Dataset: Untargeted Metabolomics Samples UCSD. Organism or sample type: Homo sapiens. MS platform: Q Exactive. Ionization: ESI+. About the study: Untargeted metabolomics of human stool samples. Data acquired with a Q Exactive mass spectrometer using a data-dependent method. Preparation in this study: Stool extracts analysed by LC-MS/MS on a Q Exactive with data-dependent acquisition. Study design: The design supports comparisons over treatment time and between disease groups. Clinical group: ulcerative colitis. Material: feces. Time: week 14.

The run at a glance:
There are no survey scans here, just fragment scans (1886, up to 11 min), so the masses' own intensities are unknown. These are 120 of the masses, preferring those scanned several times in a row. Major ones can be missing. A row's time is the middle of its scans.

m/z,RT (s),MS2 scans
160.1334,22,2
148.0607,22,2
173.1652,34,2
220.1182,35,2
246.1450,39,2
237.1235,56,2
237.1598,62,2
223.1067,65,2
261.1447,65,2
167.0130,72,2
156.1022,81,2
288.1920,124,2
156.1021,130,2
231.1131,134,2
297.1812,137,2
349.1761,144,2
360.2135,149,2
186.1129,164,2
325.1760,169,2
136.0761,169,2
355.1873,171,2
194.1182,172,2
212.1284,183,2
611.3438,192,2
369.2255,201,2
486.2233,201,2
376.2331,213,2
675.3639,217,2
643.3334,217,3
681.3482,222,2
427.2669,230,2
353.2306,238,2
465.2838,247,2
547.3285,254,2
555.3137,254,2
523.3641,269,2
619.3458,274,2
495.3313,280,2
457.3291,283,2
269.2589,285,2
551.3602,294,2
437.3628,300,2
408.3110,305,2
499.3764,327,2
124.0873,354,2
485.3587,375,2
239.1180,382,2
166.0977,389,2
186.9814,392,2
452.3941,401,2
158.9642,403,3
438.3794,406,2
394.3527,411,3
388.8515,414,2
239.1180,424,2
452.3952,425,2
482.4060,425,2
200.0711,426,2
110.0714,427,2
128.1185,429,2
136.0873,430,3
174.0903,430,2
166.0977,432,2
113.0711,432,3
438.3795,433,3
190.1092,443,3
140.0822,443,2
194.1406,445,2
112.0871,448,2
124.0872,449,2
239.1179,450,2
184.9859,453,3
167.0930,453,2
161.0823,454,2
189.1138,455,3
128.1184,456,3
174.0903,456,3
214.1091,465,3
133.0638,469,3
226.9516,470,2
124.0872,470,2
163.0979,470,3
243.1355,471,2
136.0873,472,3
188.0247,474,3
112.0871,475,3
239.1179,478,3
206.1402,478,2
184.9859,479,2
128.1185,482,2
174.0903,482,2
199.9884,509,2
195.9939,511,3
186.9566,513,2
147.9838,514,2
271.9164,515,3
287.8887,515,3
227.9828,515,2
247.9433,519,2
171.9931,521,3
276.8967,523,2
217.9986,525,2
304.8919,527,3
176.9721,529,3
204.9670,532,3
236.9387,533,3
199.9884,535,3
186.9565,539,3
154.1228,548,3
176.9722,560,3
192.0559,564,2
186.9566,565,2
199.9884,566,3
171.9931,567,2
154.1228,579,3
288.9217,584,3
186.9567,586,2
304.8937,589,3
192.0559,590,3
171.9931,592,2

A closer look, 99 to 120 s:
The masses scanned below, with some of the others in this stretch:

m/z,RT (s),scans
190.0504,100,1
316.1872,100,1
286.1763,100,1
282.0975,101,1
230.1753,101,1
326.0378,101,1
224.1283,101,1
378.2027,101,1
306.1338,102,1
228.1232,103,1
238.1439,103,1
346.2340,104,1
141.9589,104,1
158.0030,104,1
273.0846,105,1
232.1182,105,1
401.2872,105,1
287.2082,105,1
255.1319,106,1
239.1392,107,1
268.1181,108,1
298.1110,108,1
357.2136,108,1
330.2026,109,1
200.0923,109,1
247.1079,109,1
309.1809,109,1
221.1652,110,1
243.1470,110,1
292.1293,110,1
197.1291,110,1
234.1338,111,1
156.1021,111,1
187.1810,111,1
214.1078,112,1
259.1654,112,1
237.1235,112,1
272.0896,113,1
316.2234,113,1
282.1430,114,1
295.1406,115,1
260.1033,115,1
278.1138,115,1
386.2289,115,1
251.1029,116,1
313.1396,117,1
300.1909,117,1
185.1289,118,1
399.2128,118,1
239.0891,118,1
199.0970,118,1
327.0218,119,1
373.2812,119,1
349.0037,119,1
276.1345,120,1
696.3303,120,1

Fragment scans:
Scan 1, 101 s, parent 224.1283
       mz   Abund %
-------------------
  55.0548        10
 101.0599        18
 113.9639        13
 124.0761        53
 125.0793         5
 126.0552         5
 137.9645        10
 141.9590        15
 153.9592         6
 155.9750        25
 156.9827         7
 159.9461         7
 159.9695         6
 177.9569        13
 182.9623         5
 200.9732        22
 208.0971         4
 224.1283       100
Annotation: Ion formula C12H18NO3+; adduct and structure open.

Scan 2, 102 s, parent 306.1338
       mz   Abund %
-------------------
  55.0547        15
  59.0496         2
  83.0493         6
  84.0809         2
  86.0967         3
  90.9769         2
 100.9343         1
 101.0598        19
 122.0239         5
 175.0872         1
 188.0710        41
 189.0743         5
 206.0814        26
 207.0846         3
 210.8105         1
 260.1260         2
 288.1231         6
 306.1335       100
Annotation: Tentative composition C16H20NO5+.
Assigned peaks:
m/z 55.0547 C4H7+
m/z 59.0496 C3H7O+
m/z 83.0493 C5H7O+
m/z 84.0809 C5H10N+
m/z 86.0967 C5H12N+
m/z 101.0598 C5H9O2+
m/z 122.0239 C6H4NO2+
m/z 188.0710 C11H10NO2+
m/z 206.0814 C11H12NO3+
m/z 288.1231 C16H18NO4+ (H2O lost)
m/z 306.1335 C16H20NO5+ precursor

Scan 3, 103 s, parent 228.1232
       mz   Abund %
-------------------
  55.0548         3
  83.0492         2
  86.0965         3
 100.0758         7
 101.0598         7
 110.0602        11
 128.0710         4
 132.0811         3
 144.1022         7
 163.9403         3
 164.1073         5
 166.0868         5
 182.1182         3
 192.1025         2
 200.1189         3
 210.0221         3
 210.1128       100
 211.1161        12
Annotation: C11H18NO4+; most likely C11H17NO4 as [M+H]+. No structure assigned.
Assigned peaks:
m/z 100.0758 C5H10NO+
m/z 101.0598 C5H9O2+
m/z 110.0602 C6H8NO+
m/z 144.1022 C7H14NO2+ (C4H4O2 lost)
m/z 164.1073 C10H14NO+ (CH2O2 + H2O lost)
m/z 166.0868 C9H12NO2+ (C2H6O2 lost)
m/z 210.1128 C11H16NO3+ (H2O lost)

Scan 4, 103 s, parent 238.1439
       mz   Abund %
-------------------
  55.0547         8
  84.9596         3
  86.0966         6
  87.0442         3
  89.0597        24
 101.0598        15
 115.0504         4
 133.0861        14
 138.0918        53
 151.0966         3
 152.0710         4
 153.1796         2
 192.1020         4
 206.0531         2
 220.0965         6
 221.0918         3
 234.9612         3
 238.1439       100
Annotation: Ion formula C13H20NO3+; adduct and structure open.
Assigned peaks:
m/z 55.0547 C4H7+
m/z 86.0966 C5H12N+
m/z 87.0442 C4H7O2+
m/z 101.0598 C5H9O2+
m/z 138.0918 C8H12NO+
m/z 152.0710 C8H10NO2+ (C5H10O lost)
m/z 192.1020 C11H14NO2+ (C2H6O lost)
m/z 238.1439 C13H20NO3+ precursor
Ranked candidates for C13H19NO3 [M+H]+:
7-Angelylretronecine, CC=C(C)C(=O)OC1CCN2CC=C(CO)C12, p=9%
CC=C(C)C(=O)OCC1=CCN2CCC(O)C12, p=4%
something else, p=87%

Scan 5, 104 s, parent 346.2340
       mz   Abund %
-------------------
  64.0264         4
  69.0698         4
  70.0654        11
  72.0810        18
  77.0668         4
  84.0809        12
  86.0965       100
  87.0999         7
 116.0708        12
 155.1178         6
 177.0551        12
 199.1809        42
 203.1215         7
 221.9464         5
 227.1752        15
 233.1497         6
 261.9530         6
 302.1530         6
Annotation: C16H32N3O5+; most likely C16H31N3O5 as [M+H]+. No structure assigned.
Assigned peaks:
m/z 69.0698 C5H9+
m/z 70.0654 C4H8N+
m/z 72.0810 C4H10N+
m/z 84.0809 C5H10N+
m/z 86.0965 C5H12N+
m/z 116.0708 C5H10NO2+
m/z 155.1178 C8H15N2O+
m/z 177.0551 C10H9O3+
m/z 199.1809 C11H23N2O+
m/z 227.1752 C12H23N2O2+
m/z 233.1497 C10H21N2O4+

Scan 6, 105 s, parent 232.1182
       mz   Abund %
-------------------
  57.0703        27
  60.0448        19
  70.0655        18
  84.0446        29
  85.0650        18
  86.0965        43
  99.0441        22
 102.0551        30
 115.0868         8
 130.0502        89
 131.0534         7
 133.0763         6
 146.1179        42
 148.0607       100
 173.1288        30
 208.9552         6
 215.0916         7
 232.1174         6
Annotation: C10H18NO5+; most likely C10H17NO5 as [M+H]+. No structure assigned. This scan alone may not settle the call.
Assigned peaks:
m/z 57.0703 C4H9+
m/z 60.0448 C2H6NO+
m/z 70.0655 C4H8N+
m/z 84.0446 C4H6NO+
m/z 85.0650 C5H9O+
m/z 86.0965 C5H12N+
m/z 99.0441 C5H7O2+
m/z 102.0551 C4H8NO2+
m/z 130.0502 C5H8NO3+
m/z 146.1179 C7H16NO2+ (C3H2O3 lost)
m/z 148.0607 C5H10NO4+ (C5H8O lost)
m/z 215.0916 C10H15O5+ (NH3 lost)
m/z 232.1174 C10H18NO5+ precursor
Ranked candidates for C10H17NO5 [M+H]+:
CC(C)CC(=O)NC(CCC(=O)O)C(=O)O, p=14%
2-(2-methylbutanoylamino)pentanedioic acid, CCC(C)C(=O)NC(CCC(=O)O)C(=O)O, p=3%
something else, p=83%

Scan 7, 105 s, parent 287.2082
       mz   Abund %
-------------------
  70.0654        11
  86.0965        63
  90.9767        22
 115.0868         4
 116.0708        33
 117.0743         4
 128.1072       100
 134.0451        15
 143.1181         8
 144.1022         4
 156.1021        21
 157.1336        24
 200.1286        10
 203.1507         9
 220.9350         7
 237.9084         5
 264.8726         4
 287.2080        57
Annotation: Fragments with one fitting formula: 157.1336 C8H17N2O+, 156.1021 C8H14NO2+, 143.1181 C7H15N2O+, 128.1072 C7H14NO+, 116.0708 C5H10NO2+, 86.0965 C5H12N+, 70.0654 C4H8N+. Candidate ion formulas, none certain: C13H27N4O3+, score 0.38. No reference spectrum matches.

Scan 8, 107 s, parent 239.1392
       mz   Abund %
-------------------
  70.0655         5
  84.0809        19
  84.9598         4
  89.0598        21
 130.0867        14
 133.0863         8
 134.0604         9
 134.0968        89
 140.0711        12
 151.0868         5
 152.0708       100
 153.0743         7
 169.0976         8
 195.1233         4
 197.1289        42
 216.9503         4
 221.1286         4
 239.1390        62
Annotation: Ion formula C12H19N2O3+; adduct and structure open.
Assigned peaks:
m/z 70.0655 C4H8N+
m/z 84.0809 C5H10N+
m/z 130.0867 C6H12NO2+
m/z 134.0604 C8H8NO+
m/z 134.0968 C9H12N+
m/z 140.0711 C7H10NO2+ (C5H9NO lost)
m/z 151.0868 C8H11N2O+ (C4H8O2 lost)
m/z 152.0708 C8H10NO2+ (C4H9NO lost)
m/z 169.0976 C8H13N2O2+ (C4H6O lost)
m/z 197.1289 C10H17N2O2+ (C2H2O lost)
m/z 239.1390 C12H19N2O3+ precursor
Ranked candidates for C12H18N2O3 [M+H]+:
CC(=O)NC(CCCCn1cccc1)C(=O)O (in silico), p=13%
CCCC(=O)NCc1c(O)c(=O)cc(C)n1C, p=5%
something else, p=82%

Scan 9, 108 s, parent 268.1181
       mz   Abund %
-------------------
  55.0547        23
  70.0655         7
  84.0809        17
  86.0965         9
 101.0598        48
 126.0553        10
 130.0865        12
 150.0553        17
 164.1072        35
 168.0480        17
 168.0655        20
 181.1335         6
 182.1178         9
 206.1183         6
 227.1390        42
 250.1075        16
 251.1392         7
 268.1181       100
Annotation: C13H18NO5+; most likely C13H17NO5 as [M+H]+. No structure assigned.
Assigned peaks:
m/z 55.0547 C4H7+
m/z 70.0655 C4H8N+
m/z 84.0809 C5H10N+
m/z 86.0965 C5H12N+
m/z 101.0598 C5H9O2+
m/z 126.0553 C6H8NO2+
m/z 130.0865 C6H12NO2+
m/z 150.0553 C8H8NO2+
m/z 164.1072 C10H14NO+
m/z 168.0655 C8H10NO3+
m/z 182.1178 C10H16NO2+ (C3H2O3 lost)
m/z 206.1183 C12H16NO2+ (CH2O3 lost)
m/z 250.1075 C13H16NO4+ (H2O lost)
m/z 268.1181 C13H18NO5+ precursor

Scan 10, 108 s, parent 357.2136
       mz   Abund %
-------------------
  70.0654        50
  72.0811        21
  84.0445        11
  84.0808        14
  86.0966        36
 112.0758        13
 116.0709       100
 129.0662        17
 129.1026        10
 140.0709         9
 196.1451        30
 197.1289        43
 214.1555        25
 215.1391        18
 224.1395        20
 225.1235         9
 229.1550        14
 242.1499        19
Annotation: C16H29N4O5+; most likely C16H28N4O5 as [M+H]+. No structure assigned. Likely class: Carboxylic acids and derivatives.
Assigned peaks:
m/z 70.0654 C4H8N+
m/z 72.0811 C4H10N+
m/z 84.0445 C4H6NO+
m/z 84.0808 C5H10N+
m/z 86.0966 C5H12N+
m/z 112.0758 C6H10NO+
m/z 116.0709 C5H10NO2+
m/z 129.0662 C5H9N2O2+
m/z 129.1026 C6H13N2O+
m/z 140.0709 C7H10NO2+
m/z 196.1451 C10H18N3O+
m/z 197.1289 C10H17N2O2+
m/z 214.1555 C10H20N3O2+
m/z 215.1391 C10H19N2O3+
m/z 224.1395 C11H18N3O2+
m/z 225.1235 C11H17N2O3+
m/z 229.1550 C11H21N2O3+
m/z 242.1499 C11H20N3O3+
Ranked candidates for C16H28N4O5 [M+H]+:
Gln-Ile-Pro, CCC(C)C(NC(=O)C(N)CCC(N)=O)C(=O)N1CCCC1C(=O)O, p=14%
Gln-Leu-Pro, CC(C)CC(NC(=O)C(N)CCC(N)=O)C(=O)N1CCCC1C(=O)O, p=8%
something else, p=78%

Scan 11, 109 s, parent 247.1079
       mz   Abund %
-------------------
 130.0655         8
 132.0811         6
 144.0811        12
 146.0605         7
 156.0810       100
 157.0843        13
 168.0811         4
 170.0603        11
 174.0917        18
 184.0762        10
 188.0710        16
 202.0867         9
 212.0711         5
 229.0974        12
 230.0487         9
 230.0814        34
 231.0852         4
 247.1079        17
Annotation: C13H15N2O3+; most likely C13H14N2O3 as [M+H]+. No structure assigned.
Assigned peaks:
m/z 130.0655 C9H8N+
m/z 132.0811 C9H10N+
m/z 144.0811 C10H10N+
m/z 146.0605 C9H8NO+
m/z 156.0810 C11H10N+ (C2H5NO3 lost)
m/z 168.0811 C12H10N+ (CH5NO3 lost)
m/z 170.0603 C11H8NO+ (C2H7NO2 lost)
m/z 174.0917 C11H12NO+ (C2H3NO2 lost)
m/z 184.0762 C12H10NO+ (CH5NO2 lost)
m/z 188.0710 C11H10NO2+ (C2H5NO lost)
m/z 202.0867 C12H12NO2+ (CH3NO lost)
m/z 212.0711 C13H10NO2+ (H2O + NH3 lost)
m/z 229.0974 C13H13N2O2+ (H2O lost)
m/z 230.0814 C13H12NO3+ (NH3 lost)
m/z 247.1079 C13H15N2O3+ precursor
Ranked candidates for C13H14N2O3 [M+H]+:
O=C(O)C1Cc2c([nH]c3ccccc23)C(CO)N1, p=43%
2-amino-5-(1H-indol-3-yl)-4-oxopentanoic acid, NC(CC(=O)Cc1c[nH]c2ccccc12)C(=O)O, p=4%
something else, p=53%

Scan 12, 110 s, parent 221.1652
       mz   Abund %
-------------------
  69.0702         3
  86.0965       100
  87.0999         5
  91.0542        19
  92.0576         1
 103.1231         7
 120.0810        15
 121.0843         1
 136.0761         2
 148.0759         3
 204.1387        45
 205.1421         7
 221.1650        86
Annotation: C13H21N2O+; most likely C13H20N2O as [M+H]+. No structure assigned.
Assigned peaks:
m/z 86.0965 C5H12N+
m/z 91.0542 C7H7+
m/z 103.1231 C5H15N2+
m/z 120.0810 C8H10N+
m/z 204.1387 C13H18NO+ (NH3 lost)
m/z 221.1650 C13H21N2O+ precursor
Ranked candidates for C13H20N2O [M+H]+:
N-(5-aminopentyl)-2-phenylacetamide, NCCCCCNC(=O)Cc1ccccc1 (in silico), p=23%
something else, p=77%

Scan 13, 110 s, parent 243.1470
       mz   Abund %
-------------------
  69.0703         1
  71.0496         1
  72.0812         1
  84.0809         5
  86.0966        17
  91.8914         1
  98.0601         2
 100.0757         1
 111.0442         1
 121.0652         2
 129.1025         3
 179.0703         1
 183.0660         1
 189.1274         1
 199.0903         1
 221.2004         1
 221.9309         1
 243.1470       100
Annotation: Appears at about the same time as scan 12, and together they fit one molecule, C13H20N2O, as [M+H]+ there and [M+Na]+ here. So this ion is probably C13H20N2NaO+.
Assigned peaks:
m/z 69.0703 C5H9+
m/z 71.0496 C4H7O+
m/z 72.0812 C4H10N+
m/z 84.0809 C5H10N+
m/z 86.0966 C5H12N+
m/z 98.0601 C5H8NO+
m/z 100.0757 C5H10NO+
m/z 121.0652 C8H9O+
m/z 129.1025 C6H13N2O+
m/z 189.1274 C13H17O+ (H3N2Na lost)
m/z 243.1470 C13H20N2NaO+ precursor

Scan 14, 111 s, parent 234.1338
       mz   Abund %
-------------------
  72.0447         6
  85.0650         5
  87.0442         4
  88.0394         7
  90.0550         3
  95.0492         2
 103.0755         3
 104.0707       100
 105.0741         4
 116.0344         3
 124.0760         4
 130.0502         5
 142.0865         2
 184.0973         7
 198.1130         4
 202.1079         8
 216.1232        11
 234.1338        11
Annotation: [M+H]+ of C10H19NO5; best candidate, uncertain: Methyl pantothenate, COC(=O)CCNC(=O)C(O)C(C)(C)CO.
Assigned peaks:
m/z 72.0447 C3H6NO+
m/z 85.0650 C5H9O+
m/z 88.0394 C3H6NO2+
m/z 104.0707 C4H10NO2+
m/z 124.0760 C7H10NO+
m/z 130.0502 C5H8NO3+
m/z 184.0973 C9H14NO3+
m/z 198.1130 C10H16NO3+ (2 H2O lost)
m/z 202.1079 C9H16NO4+ (CH4O lost)
m/z 216.1232 C10H18NO4+ (H2O lost)
m/z 234.1338 C10H20NO5+ precursor
Ranked candidates for C10H19NO5 [M+H]+:
Methyl pantothenate, COC(=O)CCNC(=O)C(O)C(C)(C)CO, p=65%
something else, p=35%

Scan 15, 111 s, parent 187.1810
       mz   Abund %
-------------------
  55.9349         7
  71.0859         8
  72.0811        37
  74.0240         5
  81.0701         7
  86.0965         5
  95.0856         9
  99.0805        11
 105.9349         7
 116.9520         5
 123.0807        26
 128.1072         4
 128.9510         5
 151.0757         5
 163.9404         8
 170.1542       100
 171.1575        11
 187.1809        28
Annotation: C10H23N2O+; most likely C10H22N2O as [M+H]+. No structure assigned.
Assigned peaks:
m/z 71.0859 C5H11+
m/z 72.0811 C4H10N+
m/z 81.0701 C6H9+
m/z 86.0965 C5H12N+
m/z 95.0856 C7H11+
m/z 99.0805 C6H11O+ (C4H12N2 lost)
m/z 128.1072 C7H14NO+ (C3H9N lost)
m/z 170.1542 C10H20NO+ (NH3 lost)
m/z 187.1809 C10H23N2O+ precursor

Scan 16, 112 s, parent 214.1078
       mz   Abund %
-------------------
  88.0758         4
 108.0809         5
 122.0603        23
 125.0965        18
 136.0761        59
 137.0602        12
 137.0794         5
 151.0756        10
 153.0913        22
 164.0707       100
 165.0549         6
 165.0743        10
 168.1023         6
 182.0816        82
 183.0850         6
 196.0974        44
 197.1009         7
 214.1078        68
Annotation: C10H16NO4+; most likely C10H15NO4 as [M+H]+. No structure assigned.
Assigned peaks:
m/z 108.0809 C7H10N+
m/z 122.0603 C7H8NO+ (C3H8O3 lost)
m/z 125.0965 C8H13O+ (C2H3NO3 lost)
m/z 136.0761 C8H10NO+ (C2H6O3 lost)
m/z 137.0602 C8H9O2+ (C2H7NO2 lost)
m/z 151.0756 C9H11O2+ (CH5NO2 lost)
m/z 153.0913 C9H13O2+ (CH3NO2 lost)
m/z 164.0707 C9H10NO2+
m/z 165.0549 C9H9O3+
m/z 168.1023 C9H14NO2+ (CH2O2 lost)
m/z 182.0816 C9H12NO3+ (CH4O lost)
m/z 196.0974 C10H14NO3+ (H2O lost)
m/z 214.1078 C10H16NO4+ precursor

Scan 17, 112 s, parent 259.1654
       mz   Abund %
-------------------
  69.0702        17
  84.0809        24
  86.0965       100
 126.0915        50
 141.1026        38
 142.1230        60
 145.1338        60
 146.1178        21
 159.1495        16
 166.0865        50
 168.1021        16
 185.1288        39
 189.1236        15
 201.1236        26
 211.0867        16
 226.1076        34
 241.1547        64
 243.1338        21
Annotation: C12H23N2O4+; most likely C12H22N2O4 as [M+H]+. No structure assigned.
Assigned peaks:
m/z 69.0702 C5H9+
m/z 84.0809 C5H10N+
m/z 86.0965 C5H12N+
m/z 126.0915 C7H12NO+
m/z 141.1026 C7H13N2O+
m/z 142.1230 C8H16NO+
m/z 145.1338 C7H17N2O+
m/z 146.1178 C7H16NO2+
m/z 159.1495 C8H19N2O+
m/z 166.0865 C9H12NO2+
m/z 168.1021 C9H14NO2+ (C3H9NO2 lost)
m/z 185.1288 C9H17N2O2+ (C3H6O2 lost)
m/z 189.1236 C8H17N2O3+ (C4H6O lost)
m/z 201.1236 C9H17N2O3+ (C3H6O lost)
m/z 241.1547 C12H21N2O3+ (H2O lost)
m/z 243.1338 C11H19N2O4+ (CH4 lost)
Ranked candidates for C12H22N2O4 [M+H]+:
CCC(=O)NCCCCCNC(=O)CCC(=O)O (in silico), p=18%
something else, p=82%

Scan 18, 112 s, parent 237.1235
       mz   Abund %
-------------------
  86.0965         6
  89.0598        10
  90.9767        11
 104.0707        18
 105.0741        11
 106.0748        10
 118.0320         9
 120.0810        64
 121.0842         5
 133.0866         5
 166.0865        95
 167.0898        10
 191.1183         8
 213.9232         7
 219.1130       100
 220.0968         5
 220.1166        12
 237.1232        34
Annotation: C12H17N2O3+; most likely C12H16N2O3 as [M+H]+. No structure assigned.
Assigned peaks:
m/z 86.0965 C5H12N+
m/z 104.0707 C4H10NO2+
m/z 120.0810 C8H10N+
m/z 166.0865 C9H12NO2+ (C3H5NO lost)
m/z 191.1183 C11H15N2O+ (CH2O2 lost)
m/z 219.1130 C12H15N2O2+ (H2O lost)
m/z 220.0968 C12H14NO3+ (NH3 lost)
m/z 237.1232 C12H17N2O3+ precursor

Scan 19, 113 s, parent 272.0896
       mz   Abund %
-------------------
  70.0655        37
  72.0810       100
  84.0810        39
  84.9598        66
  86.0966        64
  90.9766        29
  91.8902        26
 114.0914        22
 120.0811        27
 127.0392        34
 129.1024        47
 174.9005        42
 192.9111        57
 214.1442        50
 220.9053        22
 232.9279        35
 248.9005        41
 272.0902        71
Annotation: Comes out with scan 14, and together they fit one molecule, C10H19NO5, as [M+H]+ there and [M+K]+ here. From this scan alone: Fragments with one fitting formula: 129.1024 C6H13N2O+, 127.0392 C6H7O3+, 120.0811 C8H10N+, 114.0914 C6H12NO+, 86.0966 C5H12N+, 84.0810 C5H10N+, 72.0810 C4H10N+, 70.0655 C4H8N+. No confident formula. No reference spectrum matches.

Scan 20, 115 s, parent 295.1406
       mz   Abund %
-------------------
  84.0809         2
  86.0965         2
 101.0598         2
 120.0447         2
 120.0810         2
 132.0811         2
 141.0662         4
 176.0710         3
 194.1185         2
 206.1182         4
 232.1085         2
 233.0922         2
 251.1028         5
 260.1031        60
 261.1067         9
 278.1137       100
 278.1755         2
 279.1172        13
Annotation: C13H19N4O4+; most likely C13H15N3O4 as [M+NH4]+. No structure assigned.
Assigned peaks:
m/z 141.0662 C6H9N2O2+
m/z 251.1028 C12H15N2O4+ (CH4N2 lost)
m/z 260.1031 C13H14N3O3+ (H2O + NH3 lost)
m/z 278.1137 C13H16N3O4+ (NH3 lost)

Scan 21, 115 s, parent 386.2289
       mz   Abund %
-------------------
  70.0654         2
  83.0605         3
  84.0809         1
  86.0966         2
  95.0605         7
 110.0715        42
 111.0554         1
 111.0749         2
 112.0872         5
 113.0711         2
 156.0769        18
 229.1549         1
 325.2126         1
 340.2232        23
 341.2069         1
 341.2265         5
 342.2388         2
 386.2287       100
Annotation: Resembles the [M+H]+ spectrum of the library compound (CCCCCC(C)NC(Cc1cnc[nH]1)C(=O)O, m/z 254.1863); the precursor differs by +C5H8O4. (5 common, 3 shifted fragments) So [M+H]+ of C18H31N3O6. The link is tentative.
Assigned peaks:
m/z 83.0605 C4H7N2+
m/z 95.0605 C5H7N2+
m/z 110.0715 C5H8N3+
m/z 112.0872 C5H10N3+
m/z 156.0769 C6H10N3O2+
m/z 340.2232 C17H30N3O4+ (CH2O2 lost)
m/z 342.2388 C17H32N3O4+ (CO2 lost)
m/z 386.2287 C18H32N3O6+ precursor

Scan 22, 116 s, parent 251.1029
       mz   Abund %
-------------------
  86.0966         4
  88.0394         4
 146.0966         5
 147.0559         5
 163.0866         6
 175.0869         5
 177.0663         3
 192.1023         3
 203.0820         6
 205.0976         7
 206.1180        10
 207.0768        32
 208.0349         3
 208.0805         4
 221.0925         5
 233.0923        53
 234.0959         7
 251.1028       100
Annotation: Ion formula C12H15N2O4+; adduct and structure open.
Assigned peaks:
m/z 88.0394 C3H6NO2+
m/z 146.0966 C10H12N+
m/z 147.0559 C8H7N2O+
m/z 163.0866 C9H11N2O+ (C3H4O3 lost)
m/z 175.0869 C10H11N2O+ (C2H4O3 lost)
m/z 177.0663 C9H9N2O2+ (C3H6O2 lost)
m/z 192.1023 C11H14NO2+ (CHNO2 lost)
m/z 203.0820 C11H11N2O2+ (CH4O2 lost)
m/z 205.0976 C11H13N2O2+ (CH2O2 lost)
m/z 207.0768 C10H11N2O3+ (C2H4O lost)
m/z 221.0925 C11H13N2O3+ (CH2O lost)
m/z 233.0923 C12H13N2O3+ (H2O lost)
m/z 251.1028 C12H15N2O4+ precursor

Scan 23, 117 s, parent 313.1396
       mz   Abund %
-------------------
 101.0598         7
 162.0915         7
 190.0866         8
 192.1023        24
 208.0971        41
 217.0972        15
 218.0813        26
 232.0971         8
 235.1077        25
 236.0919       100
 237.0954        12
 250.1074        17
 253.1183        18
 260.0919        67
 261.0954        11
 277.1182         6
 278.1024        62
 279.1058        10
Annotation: C14H21N2O6+; most likely C14H20N2O6 as [M+H]+. No structure assigned.
Assigned peaks:
m/z 101.0598 C5H9O2+
m/z 162.0915 C10H12NO+
m/z 190.0866 C11H12NO2+
m/z 192.1023 C11H14NO2+
m/z 208.0971 C11H14NO3+
m/z 217.0972 C12H13N2O2+
m/z 218.0813 C12H12NO3+
m/z 232.0971 C13H14NO3+
m/z 235.1077 C12H15N2O3+ (C2H6O3 lost)
m/z 236.0919 C12H14NO4+ (C2H7NO2 lost)
m/z 250.1074 C13H16NO4+ (CH5NO2 lost)
m/z 253.1183 C12H17N2O4+ (C2H4O2 lost)
m/z 260.0919 C14H14NO4+ (2 H2O + NH3 lost)
m/z 277.1182 C14H17N2O4+ (2 H2O lost)
m/z 278.1024 C14H16NO5+ (H2O + NH3 lost)

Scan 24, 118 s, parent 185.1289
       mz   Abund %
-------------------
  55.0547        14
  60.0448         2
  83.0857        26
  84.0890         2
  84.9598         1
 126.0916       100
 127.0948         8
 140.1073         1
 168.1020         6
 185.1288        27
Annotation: Ion formula C9H17N2O2+; adduct and structure open.
Assigned peaks:
m/z 55.0547 C4H7+
m/z 83.0857 C6H11+
m/z 126.0916 C7H12NO+ (C2H5NO lost)
m/z 168.1020 C9H14NO2+ (NH3 lost)
m/z 185.1288 C9H17N2O2+ precursor

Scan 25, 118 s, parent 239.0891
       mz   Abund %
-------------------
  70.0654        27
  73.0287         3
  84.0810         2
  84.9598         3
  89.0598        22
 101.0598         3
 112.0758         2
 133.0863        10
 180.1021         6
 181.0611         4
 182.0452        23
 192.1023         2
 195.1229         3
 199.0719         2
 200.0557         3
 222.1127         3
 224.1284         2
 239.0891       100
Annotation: Fragments with one fitting formula: 133.0863 C6H13O3+, 101.0598 C5H9O2+, 89.0598 C4H9O2+, 84.0810 C5H10N+, 73.0287 C3H5O2+, 70.0654 C4H8N+. No confident formula. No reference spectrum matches.

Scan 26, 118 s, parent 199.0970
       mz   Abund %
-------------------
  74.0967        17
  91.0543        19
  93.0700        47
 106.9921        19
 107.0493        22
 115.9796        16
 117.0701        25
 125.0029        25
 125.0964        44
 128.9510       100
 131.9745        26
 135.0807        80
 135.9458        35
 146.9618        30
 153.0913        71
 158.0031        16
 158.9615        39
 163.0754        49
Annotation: C10H15O4+; most likely C10H14O4 as [M+H]+. No structure assigned.
Assigned peaks:
m/z 91.0543 C7H7+
m/z 93.0700 C7H9+
m/z 107.0493 C7H7O+ (C3H8O3 lost)
m/z 117.0701 C9H9+
m/z 125.0964 C8H13O+ (C2H2O3 lost)
m/z 135.0807 C9H11O+ (CH2O2 + H2O lost)
m/z 153.0913 C9H13O2+ (CH2O2 lost)
m/z 163.0754 C10H11O2+ (2 H2O lost)

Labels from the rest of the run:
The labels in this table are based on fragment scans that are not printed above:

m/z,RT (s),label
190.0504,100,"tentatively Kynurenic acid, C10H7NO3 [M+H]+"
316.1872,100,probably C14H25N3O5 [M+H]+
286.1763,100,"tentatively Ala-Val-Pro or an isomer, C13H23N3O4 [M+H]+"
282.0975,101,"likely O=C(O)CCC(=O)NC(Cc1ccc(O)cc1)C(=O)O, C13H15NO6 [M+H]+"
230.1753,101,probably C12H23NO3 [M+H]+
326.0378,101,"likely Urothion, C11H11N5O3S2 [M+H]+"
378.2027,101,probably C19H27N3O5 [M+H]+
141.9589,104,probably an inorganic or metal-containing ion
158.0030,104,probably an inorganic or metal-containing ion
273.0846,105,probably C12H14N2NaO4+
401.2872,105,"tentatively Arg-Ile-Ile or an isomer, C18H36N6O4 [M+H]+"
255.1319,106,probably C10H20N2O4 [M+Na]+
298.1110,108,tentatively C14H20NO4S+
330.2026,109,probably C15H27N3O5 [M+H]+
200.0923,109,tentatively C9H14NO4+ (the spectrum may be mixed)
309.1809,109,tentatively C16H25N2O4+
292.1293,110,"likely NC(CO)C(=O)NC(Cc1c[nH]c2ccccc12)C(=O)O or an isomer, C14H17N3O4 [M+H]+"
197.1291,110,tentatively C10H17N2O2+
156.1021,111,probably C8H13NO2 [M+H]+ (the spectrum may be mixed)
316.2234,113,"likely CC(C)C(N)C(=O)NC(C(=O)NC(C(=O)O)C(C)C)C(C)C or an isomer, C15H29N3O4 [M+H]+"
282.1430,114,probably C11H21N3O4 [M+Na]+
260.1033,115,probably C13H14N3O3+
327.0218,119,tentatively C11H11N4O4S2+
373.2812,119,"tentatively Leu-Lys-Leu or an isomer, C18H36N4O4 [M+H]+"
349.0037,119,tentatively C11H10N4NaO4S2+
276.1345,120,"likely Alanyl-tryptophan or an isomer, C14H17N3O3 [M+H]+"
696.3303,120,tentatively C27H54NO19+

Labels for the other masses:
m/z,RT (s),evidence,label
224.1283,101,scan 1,probably C12H18NO3+
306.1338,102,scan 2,tentatively C16H20NO5+
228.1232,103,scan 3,probably C11H17NO4 [M+H]+
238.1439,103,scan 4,C13H20NO3+
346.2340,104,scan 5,probably C16H31N3O5 [M+H]+
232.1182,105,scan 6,probably C10H17NO5 [M+H]+
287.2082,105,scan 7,unlabelled
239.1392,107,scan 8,C12H19N2O3+
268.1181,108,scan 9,probably C13H17NO5 [M+H]+
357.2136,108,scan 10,probably C16H28N4O5 [M+H]+
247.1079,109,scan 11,probably C13H14N2O3 [M+H]+
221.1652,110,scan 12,probably C13H20N2O [M+H]+
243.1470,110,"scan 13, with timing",probably [M+Na]+ of the molecule that gives 221.1652 (C13H20N2O)
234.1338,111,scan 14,"tentatively Methyl pantothenate, C10H19NO5 [M+H]+"
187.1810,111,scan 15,probably C10H22N2O [M+H]+
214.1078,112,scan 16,probably C10H15NO4 [M+H]+
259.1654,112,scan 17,probably C12H22N2O4 [M+H]+
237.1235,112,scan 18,probably C12H16N2O3 [M+H]+
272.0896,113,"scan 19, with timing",probably [M+K]+ of the molecule that gives 234.1338 (tentatively Methyl pantothenate)
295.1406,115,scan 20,probably C13H15N3O4 [M+NH4]+
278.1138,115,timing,probably [M+H]+ of the molecule that gives 295.1406 (C13H15N3O4)
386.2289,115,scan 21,probably C18H31N3O6 [M+H]+
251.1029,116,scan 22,C12H15N2O4+
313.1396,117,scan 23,probably C14H20N2O6 [M+H]+
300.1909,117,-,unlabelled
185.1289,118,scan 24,C9H17N2O2+
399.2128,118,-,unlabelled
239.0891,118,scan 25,unlabelled
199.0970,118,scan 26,probably C10H14O4 [M+H]+

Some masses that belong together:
- At 110 s, 2 masses probably come from one molecule, C13H20N2O: 221.1652 [M+H]+ and 243.1470 [M+Na]+.
- At 111 s, 2 masses probably come from one molecule, tentatively Methyl pantothenate (C10H19NO5): 234.1338 [M+H]+ and 272.0896 [M+K]+.
- At 115 s, 2 masses probably come from one molecule, C13H15N3O4: 295.1406 [M+NH4]+ and 278.1138 [M+H]+.